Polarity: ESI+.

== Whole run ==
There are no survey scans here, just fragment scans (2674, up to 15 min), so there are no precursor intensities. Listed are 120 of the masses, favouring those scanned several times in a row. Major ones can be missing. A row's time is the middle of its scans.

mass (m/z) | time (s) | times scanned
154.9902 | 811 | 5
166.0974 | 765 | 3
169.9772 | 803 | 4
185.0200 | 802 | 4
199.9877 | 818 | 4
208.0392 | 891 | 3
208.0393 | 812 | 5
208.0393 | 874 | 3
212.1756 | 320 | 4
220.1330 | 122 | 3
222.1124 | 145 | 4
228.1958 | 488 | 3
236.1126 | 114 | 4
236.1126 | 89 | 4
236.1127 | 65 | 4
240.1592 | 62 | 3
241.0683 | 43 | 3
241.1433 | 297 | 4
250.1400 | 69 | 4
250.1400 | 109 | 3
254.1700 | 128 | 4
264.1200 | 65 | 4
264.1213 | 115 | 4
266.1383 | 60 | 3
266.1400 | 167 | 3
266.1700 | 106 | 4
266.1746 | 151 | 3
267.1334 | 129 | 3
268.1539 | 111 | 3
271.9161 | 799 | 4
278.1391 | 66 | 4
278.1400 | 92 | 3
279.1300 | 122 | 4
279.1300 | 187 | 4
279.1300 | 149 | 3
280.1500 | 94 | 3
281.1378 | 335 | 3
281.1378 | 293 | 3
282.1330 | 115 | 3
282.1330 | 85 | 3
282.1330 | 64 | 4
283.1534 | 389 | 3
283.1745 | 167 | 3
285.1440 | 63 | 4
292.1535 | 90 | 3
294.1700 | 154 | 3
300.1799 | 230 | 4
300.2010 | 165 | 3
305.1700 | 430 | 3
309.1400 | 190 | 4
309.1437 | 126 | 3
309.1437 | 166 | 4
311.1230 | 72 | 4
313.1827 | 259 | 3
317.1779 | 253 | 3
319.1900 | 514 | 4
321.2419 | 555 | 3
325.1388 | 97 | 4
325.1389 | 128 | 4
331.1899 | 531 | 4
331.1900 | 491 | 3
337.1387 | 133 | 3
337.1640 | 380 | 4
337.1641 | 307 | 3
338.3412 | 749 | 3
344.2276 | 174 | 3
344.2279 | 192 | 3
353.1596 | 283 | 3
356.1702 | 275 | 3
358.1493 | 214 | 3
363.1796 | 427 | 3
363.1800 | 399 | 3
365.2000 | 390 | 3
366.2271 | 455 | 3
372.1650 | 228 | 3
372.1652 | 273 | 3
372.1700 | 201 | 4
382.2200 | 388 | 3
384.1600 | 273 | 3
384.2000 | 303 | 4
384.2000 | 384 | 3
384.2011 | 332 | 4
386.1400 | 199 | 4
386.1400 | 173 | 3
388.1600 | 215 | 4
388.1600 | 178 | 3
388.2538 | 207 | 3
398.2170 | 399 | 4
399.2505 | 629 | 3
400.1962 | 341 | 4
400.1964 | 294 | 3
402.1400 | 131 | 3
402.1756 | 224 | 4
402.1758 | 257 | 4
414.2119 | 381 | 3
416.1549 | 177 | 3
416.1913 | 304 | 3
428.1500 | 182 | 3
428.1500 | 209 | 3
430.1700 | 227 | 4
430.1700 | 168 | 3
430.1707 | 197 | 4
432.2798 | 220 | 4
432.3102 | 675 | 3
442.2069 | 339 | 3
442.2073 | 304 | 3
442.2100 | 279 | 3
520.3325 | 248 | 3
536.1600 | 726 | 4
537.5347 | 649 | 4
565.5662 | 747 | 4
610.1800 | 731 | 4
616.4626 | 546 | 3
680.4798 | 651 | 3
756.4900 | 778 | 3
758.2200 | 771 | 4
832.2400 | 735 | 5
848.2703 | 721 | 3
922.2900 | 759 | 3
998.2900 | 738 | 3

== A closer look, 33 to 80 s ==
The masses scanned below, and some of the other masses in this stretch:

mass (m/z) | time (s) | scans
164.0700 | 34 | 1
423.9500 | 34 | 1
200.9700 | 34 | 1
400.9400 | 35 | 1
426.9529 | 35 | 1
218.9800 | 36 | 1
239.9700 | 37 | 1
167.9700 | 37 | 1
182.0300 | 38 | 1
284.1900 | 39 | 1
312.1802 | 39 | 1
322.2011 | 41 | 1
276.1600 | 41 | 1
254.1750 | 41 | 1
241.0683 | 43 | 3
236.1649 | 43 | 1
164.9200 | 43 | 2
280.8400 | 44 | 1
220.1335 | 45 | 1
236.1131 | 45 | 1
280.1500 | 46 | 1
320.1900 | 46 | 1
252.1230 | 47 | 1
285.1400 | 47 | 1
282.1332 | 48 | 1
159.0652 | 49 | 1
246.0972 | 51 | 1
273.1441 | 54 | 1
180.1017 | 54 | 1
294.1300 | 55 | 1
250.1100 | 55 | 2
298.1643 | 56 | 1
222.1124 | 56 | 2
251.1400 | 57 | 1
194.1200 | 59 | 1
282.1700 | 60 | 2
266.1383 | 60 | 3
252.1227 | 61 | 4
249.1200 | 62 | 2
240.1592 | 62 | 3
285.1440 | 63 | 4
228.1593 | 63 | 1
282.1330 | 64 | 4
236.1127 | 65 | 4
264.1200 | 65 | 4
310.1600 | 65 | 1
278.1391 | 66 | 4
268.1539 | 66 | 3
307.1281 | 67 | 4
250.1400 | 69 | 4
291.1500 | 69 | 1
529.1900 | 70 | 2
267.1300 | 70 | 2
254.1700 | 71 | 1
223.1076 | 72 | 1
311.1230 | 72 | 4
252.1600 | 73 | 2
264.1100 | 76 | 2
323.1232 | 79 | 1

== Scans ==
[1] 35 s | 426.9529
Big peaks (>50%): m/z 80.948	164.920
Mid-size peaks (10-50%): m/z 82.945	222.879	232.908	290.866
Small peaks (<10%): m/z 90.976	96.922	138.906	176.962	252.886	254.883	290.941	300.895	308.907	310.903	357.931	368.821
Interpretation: Likely inorganic or metal-containing ion. (p = 0.80)

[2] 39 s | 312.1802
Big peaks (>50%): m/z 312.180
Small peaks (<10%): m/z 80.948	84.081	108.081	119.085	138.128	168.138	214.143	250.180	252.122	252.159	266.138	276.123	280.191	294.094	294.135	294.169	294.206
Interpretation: Ion formula C16H26NO5+; adduct and structure open. (p = 0.92).
Fragment ions:
84.081: C5H10N+
108.081: C7H10N+
119.085: C9H11+
138.128: C9H16N+
168.138: C10H18NO+
214.143: C11H20NO3+
250.180: C15H24NO2+
252.122: C13H18NO4+
252.159: C14H22NO3+
266.138: C14H20NO4+
294.169: C16H24NO4+
312.180: C16H26NO5+ (precursor)

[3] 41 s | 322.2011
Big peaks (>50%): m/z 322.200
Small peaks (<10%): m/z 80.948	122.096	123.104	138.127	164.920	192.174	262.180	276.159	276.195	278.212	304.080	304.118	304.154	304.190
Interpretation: Ion formula C18H28NO4+; adduct and structure open. (p = 0.97).
Fragment ions:
122.096: C8H12N+
138.127: C9H16N+
192.174: C13H22N+
262.180: C16H24NO2+
276.159: C16H22NO3+
276.195: C17H26NO2+
278.212: C17H28NO2+
304.190: C18H26NO3+
322.200: C18H28NO4+ (precursor)
Ranked candidates for C18H27NO4 [M+H]+:
CC(=O)OC1C(C)CC23C4CCCN2CCC(O)C3C1CC4=O, p=18%
CC(=O)OC1C(C)CC(O)C23CCCN4CCCC42C(=O)CC13, p=15%
CC(=O)OC1CCN2CCCC3C(=O)CC4CC(C)CC32C41O, p=10%
something else, p=57%

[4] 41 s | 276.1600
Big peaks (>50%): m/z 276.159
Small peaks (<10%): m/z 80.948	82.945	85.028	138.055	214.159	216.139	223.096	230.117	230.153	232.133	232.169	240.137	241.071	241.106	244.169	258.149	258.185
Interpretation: Ion formula probably C16H22NO3+.

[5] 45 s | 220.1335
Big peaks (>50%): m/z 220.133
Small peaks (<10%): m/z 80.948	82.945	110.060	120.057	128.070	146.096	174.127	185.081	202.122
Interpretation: Ion formula C13H18NO2+; adduct and structure open. (p = 1.00).
Fragment ions:
110.060: C6H8NO+
120.057: C8H8O+•
128.070: C6H10NO2+
146.096: C10H12N+
174.127: C12H16N+
202.122: C13H16NO+
220.133: C13H18NO2+ (precursor)

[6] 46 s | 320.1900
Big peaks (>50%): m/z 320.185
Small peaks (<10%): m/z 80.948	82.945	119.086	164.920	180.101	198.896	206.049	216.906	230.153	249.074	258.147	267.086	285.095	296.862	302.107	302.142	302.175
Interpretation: Low-mass fragments fit 119.086 C9H11+.

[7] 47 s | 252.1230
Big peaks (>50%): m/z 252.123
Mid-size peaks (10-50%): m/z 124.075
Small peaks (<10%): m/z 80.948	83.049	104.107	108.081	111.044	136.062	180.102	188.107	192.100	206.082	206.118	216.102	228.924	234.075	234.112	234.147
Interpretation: Ion formula C13H18NO4+; adduct and structure open. (p = 1.00).
Fragment ions:
83.049: C5H7O+
104.107: C5H14NO+
108.081: C7H10N+
111.044: C6H7O2+
124.075: C7H10NO+
180.102: C10H14NO2+
188.107: C12H14NO+
206.118: C12H16NO2+
216.102: C13H14NO2+
234.112: C13H16NO3+
252.123: C13H18NO4+ (precursor)

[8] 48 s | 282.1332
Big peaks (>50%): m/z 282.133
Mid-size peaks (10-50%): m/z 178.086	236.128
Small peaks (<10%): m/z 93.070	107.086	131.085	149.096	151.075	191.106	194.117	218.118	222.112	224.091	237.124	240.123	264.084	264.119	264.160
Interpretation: C14H20NO5+; most likely C14H19NO5 as [M+H]+. No structure assigned. (p = 0.94). Likely class: Carboxylic acids and derivatives.
Fragment ions:
93.070: C7H9+
107.086: C8H11+
131.085: C10H11+
149.096: C10H13O+
151.075: C9H11O2+
178.086: C10H12NO2+
191.106: C12H15O2+
194.117: C11H16NO2+
218.118: C13H16NO2+
222.112: C12H16NO3+
224.091: C11H14NO4+
236.128: C13H18NO3+
240.123: C12H18NO4+
282.133: C14H20NO5+ (precursor)
Ranked candidates for C14H19NO5 [M+H]+:
CC(=O)C=CC=C(C)C1CNC(C(=O)O)C1CC(=O)O (in silico), p=22%
something else, p=78%

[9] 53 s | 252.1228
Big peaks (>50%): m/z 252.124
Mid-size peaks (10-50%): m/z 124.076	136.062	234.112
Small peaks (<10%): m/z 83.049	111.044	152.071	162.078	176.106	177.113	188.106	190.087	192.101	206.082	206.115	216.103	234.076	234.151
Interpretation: Ion formula C13H18NO4+; adduct and structure open. (p = 0.99).
Fragment ions:
83.049: C5H7O+
111.044: C6H7O2+
124.076: C7H10NO+
152.071: C8H10NO2+
176.106: C11H14NO+
188.106: C12H14NO+
190.087: C11H12NO2+
192.101: C11H14NO2+
206.082: C11H12NO3+
234.112: C13H16NO3+
252.124: C13H18NO4+ (precursor)

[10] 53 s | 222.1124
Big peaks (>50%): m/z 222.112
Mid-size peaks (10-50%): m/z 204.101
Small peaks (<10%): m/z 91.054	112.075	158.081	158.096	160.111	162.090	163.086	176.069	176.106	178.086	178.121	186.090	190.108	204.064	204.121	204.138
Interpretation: Ion formula C12H16NO3+; adduct and structure open. (p = 0.98).
Fragment ions:
91.054: C7H7+
112.075: C6H10NO+
158.081: C7H12NO3+
158.096: C11H12N+
160.111: C11H14N+
162.090: C10H12NO+
176.069: C10H10NO2+
176.106: C11H14NO+
178.086: C10H12NO2+
178.121: C11H16NO+
186.090: C12H12NO+
204.101: C12H14NO2+
222.112: C12H16NO3+ (precursor)

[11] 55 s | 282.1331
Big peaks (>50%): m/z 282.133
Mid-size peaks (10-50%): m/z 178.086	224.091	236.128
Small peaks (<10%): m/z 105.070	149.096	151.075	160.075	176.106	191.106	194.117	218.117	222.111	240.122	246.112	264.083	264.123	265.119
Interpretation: C14H20NO5+; most likely C14H19NO5 as [M+H]+. No structure assigned. (p = 0.94). Likely class: Carboxylic acids and derivatives.
Fragment ions:
105.070: C8H9+
149.096: C10H13O+
151.075: C9H11O2+
160.075: C10H10NO+
176.106: C11H14NO+
178.086: C10H12NO2+
191.106: C12H15O2+
194.117: C11H16NO2+
218.117: C13H16NO2+
222.111: C12H16NO3+
224.091: C11H14NO4+
236.128: C13H18NO3+
240.122: C12H18NO4+
246.112: C14H16NO3+
264.123: C14H18NO4+
282.133: C14H20NO5+ (precursor)
Ranked candidates for C14H19NO5 [M+H]+:
CC(=O)C=CC=C(C)C1CNC(C(=O)O)C1CC(=O)O (in silico), p=22%
something else, p=78%

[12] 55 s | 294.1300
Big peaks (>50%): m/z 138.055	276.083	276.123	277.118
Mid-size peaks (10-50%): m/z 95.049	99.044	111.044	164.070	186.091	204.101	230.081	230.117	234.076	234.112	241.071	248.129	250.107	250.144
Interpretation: Low-mass fragments fit 138.055 C7H8NO2+, 111.044 C6H7O2+, 99.044 C5H7O2+, 95.049 C6H7O+.

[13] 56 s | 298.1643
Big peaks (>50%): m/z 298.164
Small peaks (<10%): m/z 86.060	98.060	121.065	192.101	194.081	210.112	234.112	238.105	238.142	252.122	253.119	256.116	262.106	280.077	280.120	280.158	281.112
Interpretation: Ion formula C15H24NO5+; adduct and structure open. (p = 0.91).
Fragment ions:
86.060: C4H8NO+
98.060: C5H8NO+
121.065: C8H9O+
192.101: C11H14NO2+
194.081: C10H12NO3+
210.112: C11H16NO3+
234.112: C13H16NO3+
252.122: C13H18NO4+
256.116: C12H18NO5+
298.164: C15H24NO5+ (precursor)

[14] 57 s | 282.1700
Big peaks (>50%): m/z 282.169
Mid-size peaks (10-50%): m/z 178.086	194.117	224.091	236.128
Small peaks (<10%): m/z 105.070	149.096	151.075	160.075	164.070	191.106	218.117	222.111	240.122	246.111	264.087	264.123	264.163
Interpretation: Ion formula C15H24NO4+; adduct and structure open. (p = 1.00).
Fragment ions:
105.070: C8H9+
149.096: C10H13O+
151.075: C9H11O2+
164.070: C9H10NO2+
178.086: C10H12NO2+
191.106: C12H15O2+
194.117: C11H16NO2+
218.117: C13H16NO2+
222.111: C12H16NO3+
224.091: C11H14NO4+
236.128: C13H18NO3+
240.122: C12H18NO4+
282.169: C15H24NO4+ (precursor)

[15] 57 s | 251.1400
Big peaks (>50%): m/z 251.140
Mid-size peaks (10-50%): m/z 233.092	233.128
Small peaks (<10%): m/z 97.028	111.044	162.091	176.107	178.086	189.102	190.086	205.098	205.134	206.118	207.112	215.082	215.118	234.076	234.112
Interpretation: Mass differences fit H2O to 233.128, 2 H2O to 215.118, C2H6O to 205.098, C2H5NO2 to 176.107. Low-mass fragments fit 111.044 C6H7O2+, 97.028 C5H5O2+.

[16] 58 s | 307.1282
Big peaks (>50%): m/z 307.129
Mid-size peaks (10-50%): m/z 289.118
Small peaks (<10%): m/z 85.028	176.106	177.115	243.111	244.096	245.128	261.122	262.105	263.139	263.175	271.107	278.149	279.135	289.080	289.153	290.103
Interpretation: Ion formula C15H19N2O5+; adduct and structure open. (p = 1.00).
Fragment ions:
85.028: C4H5O2+
176.106: C11H14NO+
244.096: C14H14NO3+
245.128: C14H17N2O2+
261.122: C14H17N2O3+
263.139: C14H19N2O3+
271.107: C15H15N2O3+
289.118: C15H17N2O4+
290.103: C15H16NO5+
307.129: C15H19N2O5+ (precursor)

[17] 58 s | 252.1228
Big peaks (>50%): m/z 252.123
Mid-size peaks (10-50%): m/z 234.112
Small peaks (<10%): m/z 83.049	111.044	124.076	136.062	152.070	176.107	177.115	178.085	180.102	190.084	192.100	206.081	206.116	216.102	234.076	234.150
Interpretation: Ion formula C13H18NO4+; adduct and structure open. (p = 1.00).
Fragment ions:
83.049: C5H7O+
111.044: C6H7O2+
124.076: C7H10NO+
152.070: C8H10NO2+
176.107: C11H14NO+
177.115: C11H15NO+•
178.085: C10H12NO2+
180.102: C10H14NO2+
206.081: C11H12NO3+
216.102: C13H14NO2+
234.112: C13H16NO3+
252.123: C13H18NO4+ (precursor)

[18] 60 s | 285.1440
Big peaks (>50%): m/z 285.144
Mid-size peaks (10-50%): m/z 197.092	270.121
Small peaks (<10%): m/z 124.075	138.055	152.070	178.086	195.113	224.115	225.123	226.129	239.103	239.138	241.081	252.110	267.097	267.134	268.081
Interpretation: [M+H]+ of C13H20N2O5. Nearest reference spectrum Palythene, OCC1(O)CC(=NCC(=O)O)C(OC)=C(NC=CC)C1; the fit is partial, so an isomer is as likely. The isomer CCC=NC1=C(OC)C(=NCC(=O)O)CC(O)(CO)C1 fits about as well. (Organic acids and derivatives / Carboxylic acids and derivatives).
Fragment ions:
138.055: C7H8NO2+
178.086: C10H12NO2+
195.113: C10H15N2O2+
197.092: C9H13N2O3+
241.081: C10H13N2O5+
267.134: C13H19N2O4+
270.121: C12H18N2O5+•
285.144: C13H21N2O5+ (precursor)

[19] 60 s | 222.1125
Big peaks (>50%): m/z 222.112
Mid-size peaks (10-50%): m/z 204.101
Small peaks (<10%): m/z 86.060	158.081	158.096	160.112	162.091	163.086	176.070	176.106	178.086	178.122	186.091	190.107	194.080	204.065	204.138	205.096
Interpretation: Ion formula C12H16NO3+; adduct and structure open. (p = 0.98).
Fragment ions:
86.060: C4H8NO+
158.081: C7H12NO3+
158.096: C11H12N+
160.112: C11H14N+
162.091: C10H12NO+
176.070: C10H10NO2+
176.106: C11H14NO+
178.086: C10H12NO2+
178.122: C11H16NO+
186.091: C12H12NO+
194.080: C10H12NO3+
204.101: C12H14NO2+
222.112: C12H16NO3+ (precursor)

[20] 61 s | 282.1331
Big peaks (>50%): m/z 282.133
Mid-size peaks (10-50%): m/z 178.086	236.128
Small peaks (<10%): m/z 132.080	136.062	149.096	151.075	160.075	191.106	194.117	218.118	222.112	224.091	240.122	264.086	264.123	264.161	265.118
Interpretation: C14H20NO5+; most likely C14H19NO5 as [M+H]+. No structure assigned. (p = 0.94). Likely class: Carboxylic acids and derivatives.
Fragment ions:
132.080: C9H10N+
149.096: C10H13O+
151.075: C9H11O2+
160.075: C10H10NO+
178.086: C10H12NO2+
191.106: C12H15O2+
194.117: C11H16NO2+
218.118: C13H16NO2+
222.112: C12H16NO3+
224.091: C11H14NO4+
236.128: C13H18NO3+
240.122: C12H18NO4+
264.123: C14H18NO4+
282.133: C14H20NO5+ (precursor)
Ranked candidates for C14H19NO5 [M+H]+:
CC(=O)C=CC=C(C)C1CNC(C(=O)O)C1CC(=O)O (in silico), p=22%
something else, p=78%

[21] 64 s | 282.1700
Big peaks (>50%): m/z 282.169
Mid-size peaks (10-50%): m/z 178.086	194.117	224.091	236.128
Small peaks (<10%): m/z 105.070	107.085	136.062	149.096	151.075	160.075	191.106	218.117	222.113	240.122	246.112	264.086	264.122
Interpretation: Ion formula C15H24NO4+; adduct and structure open. (p = 1.00).
Fragment ions:
105.070: C8H9+
107.085: C8H11+
149.096: C10H13O+
151.075: C9H11O2+
178.086: C10H12NO2+
191.106: C12H15O2+
194.117: C11H16NO2+
218.117: C13H16NO2+
222.113: C12H16NO3+
224.091: C11H14NO4+
236.128: C13H18NO3+
240.122: C12H18NO4+
282.169: C15H24NO4+ (precursor)

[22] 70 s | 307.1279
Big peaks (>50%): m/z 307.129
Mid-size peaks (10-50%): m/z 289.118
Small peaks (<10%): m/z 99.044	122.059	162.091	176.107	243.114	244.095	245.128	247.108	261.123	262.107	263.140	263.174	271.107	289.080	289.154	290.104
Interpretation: Ion formula C15H19N2O5+; adduct and structure open. (p = 1.00).
Fragment ions:
99.044: C5H7O2+
122.059: C7H8NO+
162.091: C10H12NO+
176.107: C11H14NO+
244.095: C14H14NO3+
245.128: C14H17N2O2+
247.108: C13H15N2O3+
261.123: C14H17N2O3+
262.107: C14H16NO4+
271.107: C15H15N2O3+
289.118: C15H17N2O4+
307.129: C15H19N2O5+ (precursor)

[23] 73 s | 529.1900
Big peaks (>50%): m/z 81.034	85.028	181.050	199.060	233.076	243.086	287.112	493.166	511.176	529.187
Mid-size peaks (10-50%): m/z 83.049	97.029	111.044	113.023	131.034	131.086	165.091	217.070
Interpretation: Low-mass fragments fit 131.086 C10H11+, 113.023 C5H5O3+, 111.044 C6H7O2+, 97.029 C5H5O2+, 85.028 C4H5O2+, 83.049 C5H7O+, 81.034 C5H5O+. Candidate ion formulas, none certain: C22H34NaO13+ 0.40.

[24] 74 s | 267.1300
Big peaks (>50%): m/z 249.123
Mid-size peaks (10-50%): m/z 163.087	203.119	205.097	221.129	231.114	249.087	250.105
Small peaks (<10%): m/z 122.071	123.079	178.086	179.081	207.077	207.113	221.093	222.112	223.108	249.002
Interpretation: Reads as calcium adduct ion (CaC10H27O3S+). (p = 0.58)

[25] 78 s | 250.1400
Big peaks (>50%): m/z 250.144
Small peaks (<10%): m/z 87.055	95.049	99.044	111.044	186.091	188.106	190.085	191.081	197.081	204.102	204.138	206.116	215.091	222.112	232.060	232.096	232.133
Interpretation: Low-mass fragments fit 111.044 C6H7O2+, 99.044 C5H7O2+, 95.049 C6H7O+, 87.055 C3H7N2O+.

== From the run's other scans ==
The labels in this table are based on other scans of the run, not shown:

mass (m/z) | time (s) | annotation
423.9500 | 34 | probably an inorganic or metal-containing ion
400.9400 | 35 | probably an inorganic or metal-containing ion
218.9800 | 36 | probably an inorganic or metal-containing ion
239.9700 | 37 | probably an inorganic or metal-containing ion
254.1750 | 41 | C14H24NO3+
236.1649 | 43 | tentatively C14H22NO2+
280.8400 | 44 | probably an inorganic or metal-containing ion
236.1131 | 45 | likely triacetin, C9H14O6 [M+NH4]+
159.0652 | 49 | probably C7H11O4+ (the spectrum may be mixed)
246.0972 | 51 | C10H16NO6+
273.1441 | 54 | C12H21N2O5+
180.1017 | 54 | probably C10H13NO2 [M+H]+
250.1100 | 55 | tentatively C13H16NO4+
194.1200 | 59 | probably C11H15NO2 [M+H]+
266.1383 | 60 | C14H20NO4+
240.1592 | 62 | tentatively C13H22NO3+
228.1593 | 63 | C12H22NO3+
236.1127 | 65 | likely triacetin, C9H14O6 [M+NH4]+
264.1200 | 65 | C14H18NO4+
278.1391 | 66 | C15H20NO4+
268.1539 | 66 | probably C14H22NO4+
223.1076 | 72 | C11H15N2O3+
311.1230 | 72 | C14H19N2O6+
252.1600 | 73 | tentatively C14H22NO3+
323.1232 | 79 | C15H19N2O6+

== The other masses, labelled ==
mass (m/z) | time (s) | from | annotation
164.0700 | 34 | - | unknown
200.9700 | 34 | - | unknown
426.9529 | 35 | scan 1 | probably an inorganic or metal-containing ion
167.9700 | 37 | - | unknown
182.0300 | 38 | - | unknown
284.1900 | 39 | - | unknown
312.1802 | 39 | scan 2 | C16H26NO5+
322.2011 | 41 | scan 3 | C18H28NO4+
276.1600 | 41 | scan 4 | tentatively C16H22NO3+
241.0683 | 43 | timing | probably [M+Na]+ of the molecule that gives 236.1131 (likely triacetin)
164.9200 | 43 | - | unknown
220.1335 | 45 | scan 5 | C13H18NO2+
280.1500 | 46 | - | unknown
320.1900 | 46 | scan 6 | unknown
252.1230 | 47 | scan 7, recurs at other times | C13H18NO4+ (perhaps background, or a peak's tail)
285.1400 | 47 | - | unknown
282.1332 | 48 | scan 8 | probably C14H19NO5 [M+H]+
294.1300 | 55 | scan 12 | unknown
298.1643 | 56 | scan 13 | C15H24NO5+
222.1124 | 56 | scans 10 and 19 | C12H16NO3+
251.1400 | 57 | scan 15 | unknown
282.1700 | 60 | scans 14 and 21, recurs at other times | C15H24NO4+ (perhaps background, or a peak's tail)
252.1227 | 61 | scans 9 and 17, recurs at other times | C13H18NO4+ (perhaps background, or a peak's tail)
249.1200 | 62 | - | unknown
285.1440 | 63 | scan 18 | tentatively Palythene or an isomer, C13H20N2O5 [M+H]+
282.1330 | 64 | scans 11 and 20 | probably C14H19NO5 [M+H]+
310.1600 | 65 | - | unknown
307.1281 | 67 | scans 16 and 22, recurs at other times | C15H19N2O5+ (perhaps background, or a peak's tail)
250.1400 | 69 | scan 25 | unknown
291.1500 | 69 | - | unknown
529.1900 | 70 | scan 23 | unknown
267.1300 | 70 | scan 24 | probably a calcium adduct ion
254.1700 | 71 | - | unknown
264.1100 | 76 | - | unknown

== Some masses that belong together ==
- At 45 s, 2 masses probably come from one molecule, likely triacetin (C9H14O6): 236.1131 [M+NH4]+ and 241.0683 [M+Na]+.